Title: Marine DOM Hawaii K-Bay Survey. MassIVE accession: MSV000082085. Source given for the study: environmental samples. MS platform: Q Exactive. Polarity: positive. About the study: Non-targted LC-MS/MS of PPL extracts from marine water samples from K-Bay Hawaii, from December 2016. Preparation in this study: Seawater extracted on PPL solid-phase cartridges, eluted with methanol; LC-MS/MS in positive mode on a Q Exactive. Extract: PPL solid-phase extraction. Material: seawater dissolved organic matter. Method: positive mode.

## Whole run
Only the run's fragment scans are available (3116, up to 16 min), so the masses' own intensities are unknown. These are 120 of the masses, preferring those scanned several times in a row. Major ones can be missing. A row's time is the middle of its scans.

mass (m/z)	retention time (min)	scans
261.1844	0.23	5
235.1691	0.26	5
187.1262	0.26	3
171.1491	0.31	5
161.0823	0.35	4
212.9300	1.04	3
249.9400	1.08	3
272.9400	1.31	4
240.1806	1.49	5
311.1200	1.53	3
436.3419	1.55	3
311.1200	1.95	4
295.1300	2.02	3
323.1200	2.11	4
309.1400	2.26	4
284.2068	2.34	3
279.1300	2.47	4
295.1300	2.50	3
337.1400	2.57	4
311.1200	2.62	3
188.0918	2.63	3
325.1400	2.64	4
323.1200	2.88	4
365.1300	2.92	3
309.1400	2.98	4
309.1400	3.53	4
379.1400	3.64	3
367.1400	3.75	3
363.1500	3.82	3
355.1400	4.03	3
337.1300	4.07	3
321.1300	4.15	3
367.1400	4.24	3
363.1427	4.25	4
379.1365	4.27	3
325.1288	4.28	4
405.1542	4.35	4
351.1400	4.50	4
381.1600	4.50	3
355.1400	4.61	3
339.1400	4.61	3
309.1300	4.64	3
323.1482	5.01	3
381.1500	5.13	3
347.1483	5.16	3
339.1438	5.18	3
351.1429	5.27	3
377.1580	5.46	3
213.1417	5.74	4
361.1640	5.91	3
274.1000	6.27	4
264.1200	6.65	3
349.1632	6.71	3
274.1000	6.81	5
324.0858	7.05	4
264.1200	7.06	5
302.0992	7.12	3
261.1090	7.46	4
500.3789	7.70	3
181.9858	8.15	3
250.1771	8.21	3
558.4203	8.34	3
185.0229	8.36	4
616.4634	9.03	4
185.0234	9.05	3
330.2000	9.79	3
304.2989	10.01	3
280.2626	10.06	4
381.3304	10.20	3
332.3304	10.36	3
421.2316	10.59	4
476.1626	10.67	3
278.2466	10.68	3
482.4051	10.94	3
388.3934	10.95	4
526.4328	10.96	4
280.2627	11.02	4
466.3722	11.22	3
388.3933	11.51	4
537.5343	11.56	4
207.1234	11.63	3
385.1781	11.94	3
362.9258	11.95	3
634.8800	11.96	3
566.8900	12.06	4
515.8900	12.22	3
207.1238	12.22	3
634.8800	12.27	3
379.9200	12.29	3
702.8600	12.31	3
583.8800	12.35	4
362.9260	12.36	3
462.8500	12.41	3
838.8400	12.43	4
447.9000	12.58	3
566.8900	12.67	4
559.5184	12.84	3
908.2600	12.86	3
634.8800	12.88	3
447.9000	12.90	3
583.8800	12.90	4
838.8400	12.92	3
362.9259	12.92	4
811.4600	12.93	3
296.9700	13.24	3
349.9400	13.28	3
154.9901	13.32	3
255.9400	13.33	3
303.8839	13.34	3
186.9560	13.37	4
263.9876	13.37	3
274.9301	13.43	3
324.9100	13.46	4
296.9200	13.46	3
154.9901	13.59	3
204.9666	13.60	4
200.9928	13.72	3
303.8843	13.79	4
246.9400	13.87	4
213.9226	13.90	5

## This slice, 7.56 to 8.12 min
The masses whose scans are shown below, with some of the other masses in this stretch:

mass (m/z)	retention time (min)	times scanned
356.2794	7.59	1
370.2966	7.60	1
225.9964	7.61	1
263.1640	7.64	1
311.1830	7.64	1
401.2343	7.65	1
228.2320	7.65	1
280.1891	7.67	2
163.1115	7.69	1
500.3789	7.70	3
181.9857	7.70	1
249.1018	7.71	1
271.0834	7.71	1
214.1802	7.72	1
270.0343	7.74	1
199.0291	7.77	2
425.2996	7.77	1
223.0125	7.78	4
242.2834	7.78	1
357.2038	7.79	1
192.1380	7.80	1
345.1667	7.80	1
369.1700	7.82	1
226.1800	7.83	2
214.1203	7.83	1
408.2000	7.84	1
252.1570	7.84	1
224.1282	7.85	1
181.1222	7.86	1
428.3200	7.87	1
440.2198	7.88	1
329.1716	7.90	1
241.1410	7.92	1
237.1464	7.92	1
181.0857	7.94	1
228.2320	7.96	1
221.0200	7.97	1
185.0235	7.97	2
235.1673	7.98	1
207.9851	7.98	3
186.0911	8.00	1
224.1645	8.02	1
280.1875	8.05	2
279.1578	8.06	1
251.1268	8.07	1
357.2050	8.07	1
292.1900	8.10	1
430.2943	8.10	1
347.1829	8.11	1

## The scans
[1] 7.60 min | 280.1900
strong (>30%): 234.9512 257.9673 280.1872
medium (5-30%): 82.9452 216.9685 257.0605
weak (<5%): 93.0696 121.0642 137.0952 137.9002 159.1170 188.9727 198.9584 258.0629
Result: Reads as inorganic or metal-containing ion. Estimated probability 0.80.

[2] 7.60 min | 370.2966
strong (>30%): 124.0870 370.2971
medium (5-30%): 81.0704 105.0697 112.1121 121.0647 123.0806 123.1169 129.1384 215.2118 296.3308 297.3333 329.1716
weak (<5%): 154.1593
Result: By mass alone: 154.1593 C10H20N+, 129.1384 C7H17N2+, 124.0870 C6H10N3+, 123.1169 C9H15+, 123.0806 C8H11O+, 112.1121 C7H14N+, 105.0697 C8H9+, 81.0704 C6H9+.

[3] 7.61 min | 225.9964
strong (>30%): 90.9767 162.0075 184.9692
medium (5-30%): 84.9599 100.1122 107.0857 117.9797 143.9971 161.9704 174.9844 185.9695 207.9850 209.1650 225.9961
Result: Reads as inorganic or metal-containing ion. Estimated probability 0.80.

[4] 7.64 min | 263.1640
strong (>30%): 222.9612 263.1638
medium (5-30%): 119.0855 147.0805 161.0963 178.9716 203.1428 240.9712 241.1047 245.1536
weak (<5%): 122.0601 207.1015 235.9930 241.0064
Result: Composition C16H23O3+; not identified further. This scan alone may not settle the call.

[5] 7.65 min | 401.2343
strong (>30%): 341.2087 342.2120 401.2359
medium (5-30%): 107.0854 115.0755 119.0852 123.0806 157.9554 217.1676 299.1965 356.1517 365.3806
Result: By mass alone: 123.0806 C8H11O+, 119.0852 C9H11+, 115.0755 C6H11O2+, 107.0854 C8H11+. Ranked ion formulas (unconfirmed): C22H30FN4O2+ 0.12.

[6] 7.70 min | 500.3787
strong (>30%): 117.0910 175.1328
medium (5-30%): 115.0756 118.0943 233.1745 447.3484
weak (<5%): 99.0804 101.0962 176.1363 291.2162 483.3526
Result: [M+NH4]+ of C24H50O9, probably PPG (8), CC(O)COC(C)COC(C)COC(C)COC(C)COC(C)COC(C)COC(C)CO. Estimated probability 0.77. Class: Organooxygen compounds.
Candidates for C24H50O9 [M+NH4]+, with the chance of each:
  PPG (8), CC(O)COC(C)COC(C)COC(C)COC(C)COC(C)COC(C)COC(C)CO 77%
  OCCCOCCCOCCCOCCCOCCCOCCCOCCCOCCCO 5%
  CC(O)COC(C)COC(C)COC(C)COCC(C)OCC(C)OCC(C)OCC(C)O 4%
  none of these 14%
Annotated peaks:
  483.3526 = C24H51O9+ (loss of NH3)
  233.1745 = C12H25O4+
  175.1328 = C9H19O3+
  117.0910 = C6H13O2+
  115.0756 = C6H11O2+
  99.0804 = C6H11O+

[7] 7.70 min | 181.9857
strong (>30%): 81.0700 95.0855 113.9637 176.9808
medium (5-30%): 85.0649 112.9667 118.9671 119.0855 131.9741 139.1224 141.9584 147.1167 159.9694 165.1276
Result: Reads as inorganic or metal-containing ion. Estimated probability 0.80.

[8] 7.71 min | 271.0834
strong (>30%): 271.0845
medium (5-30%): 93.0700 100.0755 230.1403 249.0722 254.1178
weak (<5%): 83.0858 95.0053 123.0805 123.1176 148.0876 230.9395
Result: Composition C16H12N2NaO+; not identified further. This ion alone may not settle the call.

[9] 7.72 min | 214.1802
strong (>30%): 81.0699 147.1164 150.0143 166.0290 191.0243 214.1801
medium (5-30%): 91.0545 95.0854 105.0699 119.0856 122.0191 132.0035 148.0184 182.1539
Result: Likely formula C12H23NO2 ([M+H]+, ion C12H24NO2+).

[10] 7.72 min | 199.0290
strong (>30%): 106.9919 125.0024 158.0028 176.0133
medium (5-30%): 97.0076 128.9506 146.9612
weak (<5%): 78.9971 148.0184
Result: Reads as inorganic or metal-containing ion. This scan alone may not settle the call. Estimated probability 0.78.

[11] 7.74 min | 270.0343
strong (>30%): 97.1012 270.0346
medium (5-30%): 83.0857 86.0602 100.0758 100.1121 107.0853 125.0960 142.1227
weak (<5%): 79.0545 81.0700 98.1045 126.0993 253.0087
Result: Ranked ion formulas (unconfirmed): C12H13ClNO2S+ 0.57. If right, neutral C12H12ClNO2S, [M+H]+. Under C12H13ClNO2S+: assigned product ions: 253.0087 C12H10ClO2S+, 107.0853 C8H11+, 100.0758 C5H10NO+, 86.0602 C4H8NO+, 83.0857 C6H11+, 81.0700 C6H9+, 79.0545 C6H7+.

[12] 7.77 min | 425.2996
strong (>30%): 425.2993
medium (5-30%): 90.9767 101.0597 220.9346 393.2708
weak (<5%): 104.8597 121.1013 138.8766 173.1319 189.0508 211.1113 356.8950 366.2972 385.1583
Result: By mass alone: 173.1319 C13H17+, 121.1013 C9H13+, 101.0597 C5H9O2+.

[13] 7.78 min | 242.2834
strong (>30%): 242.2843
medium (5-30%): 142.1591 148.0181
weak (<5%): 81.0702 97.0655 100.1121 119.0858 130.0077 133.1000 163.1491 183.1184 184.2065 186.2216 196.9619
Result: Composition C16H36N+; not identified further.

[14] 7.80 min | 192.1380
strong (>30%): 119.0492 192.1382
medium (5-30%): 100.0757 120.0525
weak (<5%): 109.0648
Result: [M+H]+ of DEET (C12H17NO); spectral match. CCN(CC)C(=O)c1cccc(C)c1. Belongs to Benzenoids > Benzene and substituted derivatives.
Annotated peaks:
  192.1382 = C12H18NO+ precursor
  119.0492 = C8H7O+ (*C(=O)c1cccc(C)c1)
  109.0648 = C7H9O+ (loss of C5H9N)
  100.0757 = C5H10NO+ (*C(=O)N(CC)CC)

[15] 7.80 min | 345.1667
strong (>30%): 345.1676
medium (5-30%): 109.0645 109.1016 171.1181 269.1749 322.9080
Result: Best ion formula, uncertain: C18H26NaO5+. Estimated probability 0.64.
Candidates for C18H26O5 [M+Na]+, with the chance of each:
  rezishanone D, CC=CCCC(=O)C1=C(O)C2(C)C(=O)C(C)(O)C1CC2OCC 26%
  COc1cc(OC)cc(C(=O)CCCC2OCC(C)(C)CO2)c1 4%
  COc1cccc(C(=O)CCCC2OCC(C)(C)CO2)c1OC 3%
  COc1ccc(OC)c(C(=O)CCCC2OCC(C)(C)CO2)c1 3%
  none of these 64%
Annotated peaks:
  345.1676 = C18H26NaO5+ precursor
  269.1749 = C15H25O4+ (loss of C3HNaO)
  109.1016 = C8H13+
  109.0645 = C7H9O+

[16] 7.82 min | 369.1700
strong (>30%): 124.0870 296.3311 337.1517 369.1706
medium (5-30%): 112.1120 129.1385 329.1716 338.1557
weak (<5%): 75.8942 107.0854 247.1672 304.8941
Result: By mass alone: 129.1385 C7H17N2+, 124.0870 C6H10N3+, 112.1120 C7H14N+.

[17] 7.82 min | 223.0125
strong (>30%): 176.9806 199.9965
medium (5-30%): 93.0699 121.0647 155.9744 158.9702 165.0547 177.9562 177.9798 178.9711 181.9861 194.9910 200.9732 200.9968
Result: Reads as metal adduct ion. Estimated probability 0.56.

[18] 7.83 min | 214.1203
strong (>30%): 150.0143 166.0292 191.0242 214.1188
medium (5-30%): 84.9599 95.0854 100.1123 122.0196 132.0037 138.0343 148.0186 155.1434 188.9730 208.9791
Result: Comes out with scan 14, and together they fit one molecule, C12H17NO, as [M+H]+ there and [M+Na]+ here. That would make the ion C12H17NNaO+.

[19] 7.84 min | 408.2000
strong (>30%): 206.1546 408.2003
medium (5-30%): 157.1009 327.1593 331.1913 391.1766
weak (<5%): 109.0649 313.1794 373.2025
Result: Ranked ion formulas (unconfirmed): C16H35NNaO7S+ 0.60; C21H30NO7+ 0.39. If right, neutral C16H35NO7S, [M+Na]+. Under C16H35NNaO7S+: fragments: 391.1766 C16H32NaO7S+, 331.1913 C15H32NaO4S+, 313.1794 C15H30NaO3S+, 206.1546 C13H20NO+, 157.1009 C12H13+, 109.0649 C7H9O+.

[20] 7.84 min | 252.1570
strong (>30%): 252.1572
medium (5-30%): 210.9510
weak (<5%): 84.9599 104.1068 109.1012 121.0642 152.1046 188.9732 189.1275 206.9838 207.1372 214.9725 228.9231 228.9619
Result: Composition C12H23NNaO3+; not identified further. This ion alone may not settle the call.

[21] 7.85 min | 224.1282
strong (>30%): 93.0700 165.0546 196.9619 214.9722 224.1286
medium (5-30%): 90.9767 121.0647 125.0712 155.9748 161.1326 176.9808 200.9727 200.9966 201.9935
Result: Best ion formula, uncertain: C12H18NO3+. Much of the strong signal is not assigned to this ion.

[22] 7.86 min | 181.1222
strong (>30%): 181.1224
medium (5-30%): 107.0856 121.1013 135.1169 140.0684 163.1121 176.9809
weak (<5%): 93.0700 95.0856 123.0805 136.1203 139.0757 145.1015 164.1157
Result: [M+H]+ of C11H16O2, probably Dihydroactinidiolide, CC1(C)CCCC2(C)OC(=O)C=C12. Estimated probability 0.84.
Candidates for C11H16O2 [M+H]+, with the chance of each:
  Dihydroactinidiolide, CC1(C)CCCC2(C)OC(=O)C=C12 84%
  none of these 16%
Annotated peaks:
  181.1224 = C11H17O2+ precursor
  163.1121 = C11H15O+ (loss of H2O)
  145.1015 = C11H13+ (loss of 2 H2O)
  139.0757 = C8H11O2+ (loss of C3H6)
  135.1169 = C10H15+ (loss of CH2O2)
  123.0805 = C8H11O+ (loss of C3H6O)
  121.1013 = C9H13+ (loss of C2H4O2)
  107.0856 = C8H11+ (loss of C3H6O2)
  95.0856 = C7H11+ (loss of C4H6O2)
  93.0700 = C7H9+ (loss of C4H8O2)

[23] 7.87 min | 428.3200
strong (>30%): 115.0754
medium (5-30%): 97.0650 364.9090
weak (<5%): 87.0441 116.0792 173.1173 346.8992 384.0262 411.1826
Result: Likely formula C20H42O8 ([M+NH4]+, ion C20H46NO8+). Estimated probability 0.76.
Annotated peaks:
  115.0754 = C6H11O2+
  97.0650 = C6H9O+

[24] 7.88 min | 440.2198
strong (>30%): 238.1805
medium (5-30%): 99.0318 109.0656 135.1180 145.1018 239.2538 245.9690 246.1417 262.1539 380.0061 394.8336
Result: By mass alone: 145.1018 C11H13+, 109.0656 C7H9O+.

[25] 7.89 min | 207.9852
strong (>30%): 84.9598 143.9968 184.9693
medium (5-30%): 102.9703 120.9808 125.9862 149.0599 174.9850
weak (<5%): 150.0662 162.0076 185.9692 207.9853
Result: Reads as inorganic or metal-containing ion. Estimated probability 0.80.

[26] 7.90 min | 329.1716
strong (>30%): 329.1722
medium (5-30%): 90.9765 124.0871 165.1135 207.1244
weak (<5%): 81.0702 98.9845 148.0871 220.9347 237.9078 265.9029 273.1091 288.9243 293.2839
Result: Losses from the precursor: C4H8 to 273.1091. By mass alone: 165.1135 C8H13N4+, 81.0702 C6H9+. Ranked ion formulas (unconfirmed): C16H21N6O2+ 0.38.

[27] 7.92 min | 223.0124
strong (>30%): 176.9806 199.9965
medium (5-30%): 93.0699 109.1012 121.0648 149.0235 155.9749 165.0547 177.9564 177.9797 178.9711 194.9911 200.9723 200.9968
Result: Reads as metal adduct ion. Estimated probability 0.56.

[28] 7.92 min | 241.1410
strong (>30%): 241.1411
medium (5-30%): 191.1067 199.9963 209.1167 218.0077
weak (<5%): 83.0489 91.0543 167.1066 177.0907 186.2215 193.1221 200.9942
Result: Best ion formula, uncertain: C11H22NaO4+. This ion alone may not settle the call.

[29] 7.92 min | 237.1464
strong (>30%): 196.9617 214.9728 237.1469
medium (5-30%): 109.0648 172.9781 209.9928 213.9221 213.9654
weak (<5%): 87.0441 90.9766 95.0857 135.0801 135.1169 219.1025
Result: No confident match or formula.

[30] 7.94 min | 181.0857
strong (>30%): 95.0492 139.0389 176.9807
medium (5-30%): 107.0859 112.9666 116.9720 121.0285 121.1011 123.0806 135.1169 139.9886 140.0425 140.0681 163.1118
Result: Best ion formula, uncertain: C10H13O3+. The call may need more than this one scan. Estimated probability 0.64.
Candidates for C10H12O3 [M+H]+, with the chance of each:
  Propylparaben, CCCOC(=O)c1ccc(O)cc1 20%
  Isopropylparaben, CC(C)OC(=O)c1ccc(O)cc1 14%
  4-Propoxybenzoic acid, CCCOc1ccc(C(=O)O)cc1 3%
  none of these 63%
Annotated peaks:
  139.0389 = C7H7O3+ (loss of C3H6)
  123.0806 = C8H11O+ (loss of C2H2O2)
  121.0285 = C7H5O2+ (loss of C3H8O)
  107.0859 = C8H11+ (loss of C2H2O3)
  95.0492 = C6H7O+ (loss of C4H6O2)

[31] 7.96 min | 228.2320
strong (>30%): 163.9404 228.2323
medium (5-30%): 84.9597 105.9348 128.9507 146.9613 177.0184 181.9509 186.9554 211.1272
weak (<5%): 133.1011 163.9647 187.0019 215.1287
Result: Reads as inorganic or metal-containing ion. Estimated probability 0.80.

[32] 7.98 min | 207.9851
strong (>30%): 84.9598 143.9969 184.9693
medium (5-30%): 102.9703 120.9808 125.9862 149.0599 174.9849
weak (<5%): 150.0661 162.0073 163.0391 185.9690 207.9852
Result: Reads as inorganic or metal-containing ion. Estimated probability 0.80.

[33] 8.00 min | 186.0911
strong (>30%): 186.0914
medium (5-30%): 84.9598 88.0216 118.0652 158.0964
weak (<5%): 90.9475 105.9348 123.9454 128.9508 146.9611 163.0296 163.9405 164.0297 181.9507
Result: Best ion formula, uncertain: C12H12NO+. This ion alone may not settle the call.

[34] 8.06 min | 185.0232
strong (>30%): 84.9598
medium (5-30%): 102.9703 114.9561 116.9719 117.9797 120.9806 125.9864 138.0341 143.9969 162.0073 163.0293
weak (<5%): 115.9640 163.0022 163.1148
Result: Reads as calcium adduct ion (CaC5H9N2O3+). Estimated probability 0.93.

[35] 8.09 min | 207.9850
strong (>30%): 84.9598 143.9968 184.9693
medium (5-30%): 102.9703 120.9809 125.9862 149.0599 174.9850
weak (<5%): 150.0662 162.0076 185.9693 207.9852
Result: Reads as inorganic or metal-containing ion. Estimated probability 0.80.

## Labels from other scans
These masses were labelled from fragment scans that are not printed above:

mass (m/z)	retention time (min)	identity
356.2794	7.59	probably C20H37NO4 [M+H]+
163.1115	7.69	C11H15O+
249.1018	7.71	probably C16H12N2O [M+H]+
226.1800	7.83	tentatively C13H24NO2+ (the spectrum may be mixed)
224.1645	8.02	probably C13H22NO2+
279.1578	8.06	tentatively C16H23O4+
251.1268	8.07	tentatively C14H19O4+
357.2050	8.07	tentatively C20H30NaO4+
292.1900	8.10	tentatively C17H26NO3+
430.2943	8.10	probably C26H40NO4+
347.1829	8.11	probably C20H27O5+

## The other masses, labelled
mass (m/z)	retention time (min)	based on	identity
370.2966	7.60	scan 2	no label
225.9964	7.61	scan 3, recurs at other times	probably an inorganic or metal-containing ion (perhaps background, or a peak's tail)
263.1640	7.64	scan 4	probably C16H23O3+
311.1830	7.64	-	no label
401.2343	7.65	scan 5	no label
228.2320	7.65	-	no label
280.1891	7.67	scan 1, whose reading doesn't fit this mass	no label
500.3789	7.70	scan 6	likely PPG (8), C24H50O9 [M+NH4]+, usually a lab contaminant
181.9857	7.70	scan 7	probably an inorganic or metal-containing ion
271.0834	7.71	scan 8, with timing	probably [M+Na]+ of the molecule that gives 249.1018 (C16H12N2O)
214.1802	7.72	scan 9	probably C12H23NO2 [M+H]+
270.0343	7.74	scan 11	no label
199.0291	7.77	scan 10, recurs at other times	probably an inorganic or metal-containing ion (perhaps background, or a peak's tail)
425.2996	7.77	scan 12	no label
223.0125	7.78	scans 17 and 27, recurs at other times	probably a metal adduct ion (perhaps background, or a peak's tail)
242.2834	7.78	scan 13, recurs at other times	probably C16H36N+ (perhaps background, or a peak's tail)
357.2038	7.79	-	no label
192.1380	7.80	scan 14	putatively DEET, C12H17NO [M+H]+
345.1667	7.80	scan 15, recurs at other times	tentatively C18H26NaO5+ (perhaps background, or a peak's tail)
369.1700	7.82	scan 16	no label
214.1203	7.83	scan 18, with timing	probably [M+Na]+ of the molecule that gives 192.1380 (putatively DEET)
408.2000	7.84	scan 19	no label
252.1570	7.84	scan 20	probably C12H23NNaO3+
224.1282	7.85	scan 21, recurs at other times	tentatively C12H18NO3+ (the spectrum may be mixed) (perhaps background, or a peak's tail)
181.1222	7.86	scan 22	likely Dihydroactinidiolide, C11H16O2 [M+H]+
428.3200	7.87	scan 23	probably C20H42O8 [M+NH4]+
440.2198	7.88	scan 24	no label
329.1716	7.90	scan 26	no label
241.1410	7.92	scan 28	tentatively C11H22NaO4+
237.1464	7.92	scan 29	no label
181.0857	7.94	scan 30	tentatively C10H13O3+
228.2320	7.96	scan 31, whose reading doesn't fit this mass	no label
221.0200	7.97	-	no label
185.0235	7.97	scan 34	probably a calcium adduct ion
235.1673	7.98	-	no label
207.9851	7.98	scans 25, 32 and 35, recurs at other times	probably an inorganic or metal-containing ion (perhaps background, or a peak's tail)
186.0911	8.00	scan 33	tentatively C12H12NO+
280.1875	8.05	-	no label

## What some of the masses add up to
- At 7.71 min, 2 masses probably come from one molecule, C16H12N2O: 249.1018 [M+H]+ and 271.0834 [M+Na]+.
- At 7.80 min, 2 masses probably come from one molecule, putatively DEET (C12H17NO): 192.1380 [M+H]+ and 214.1203 [M+Na]+.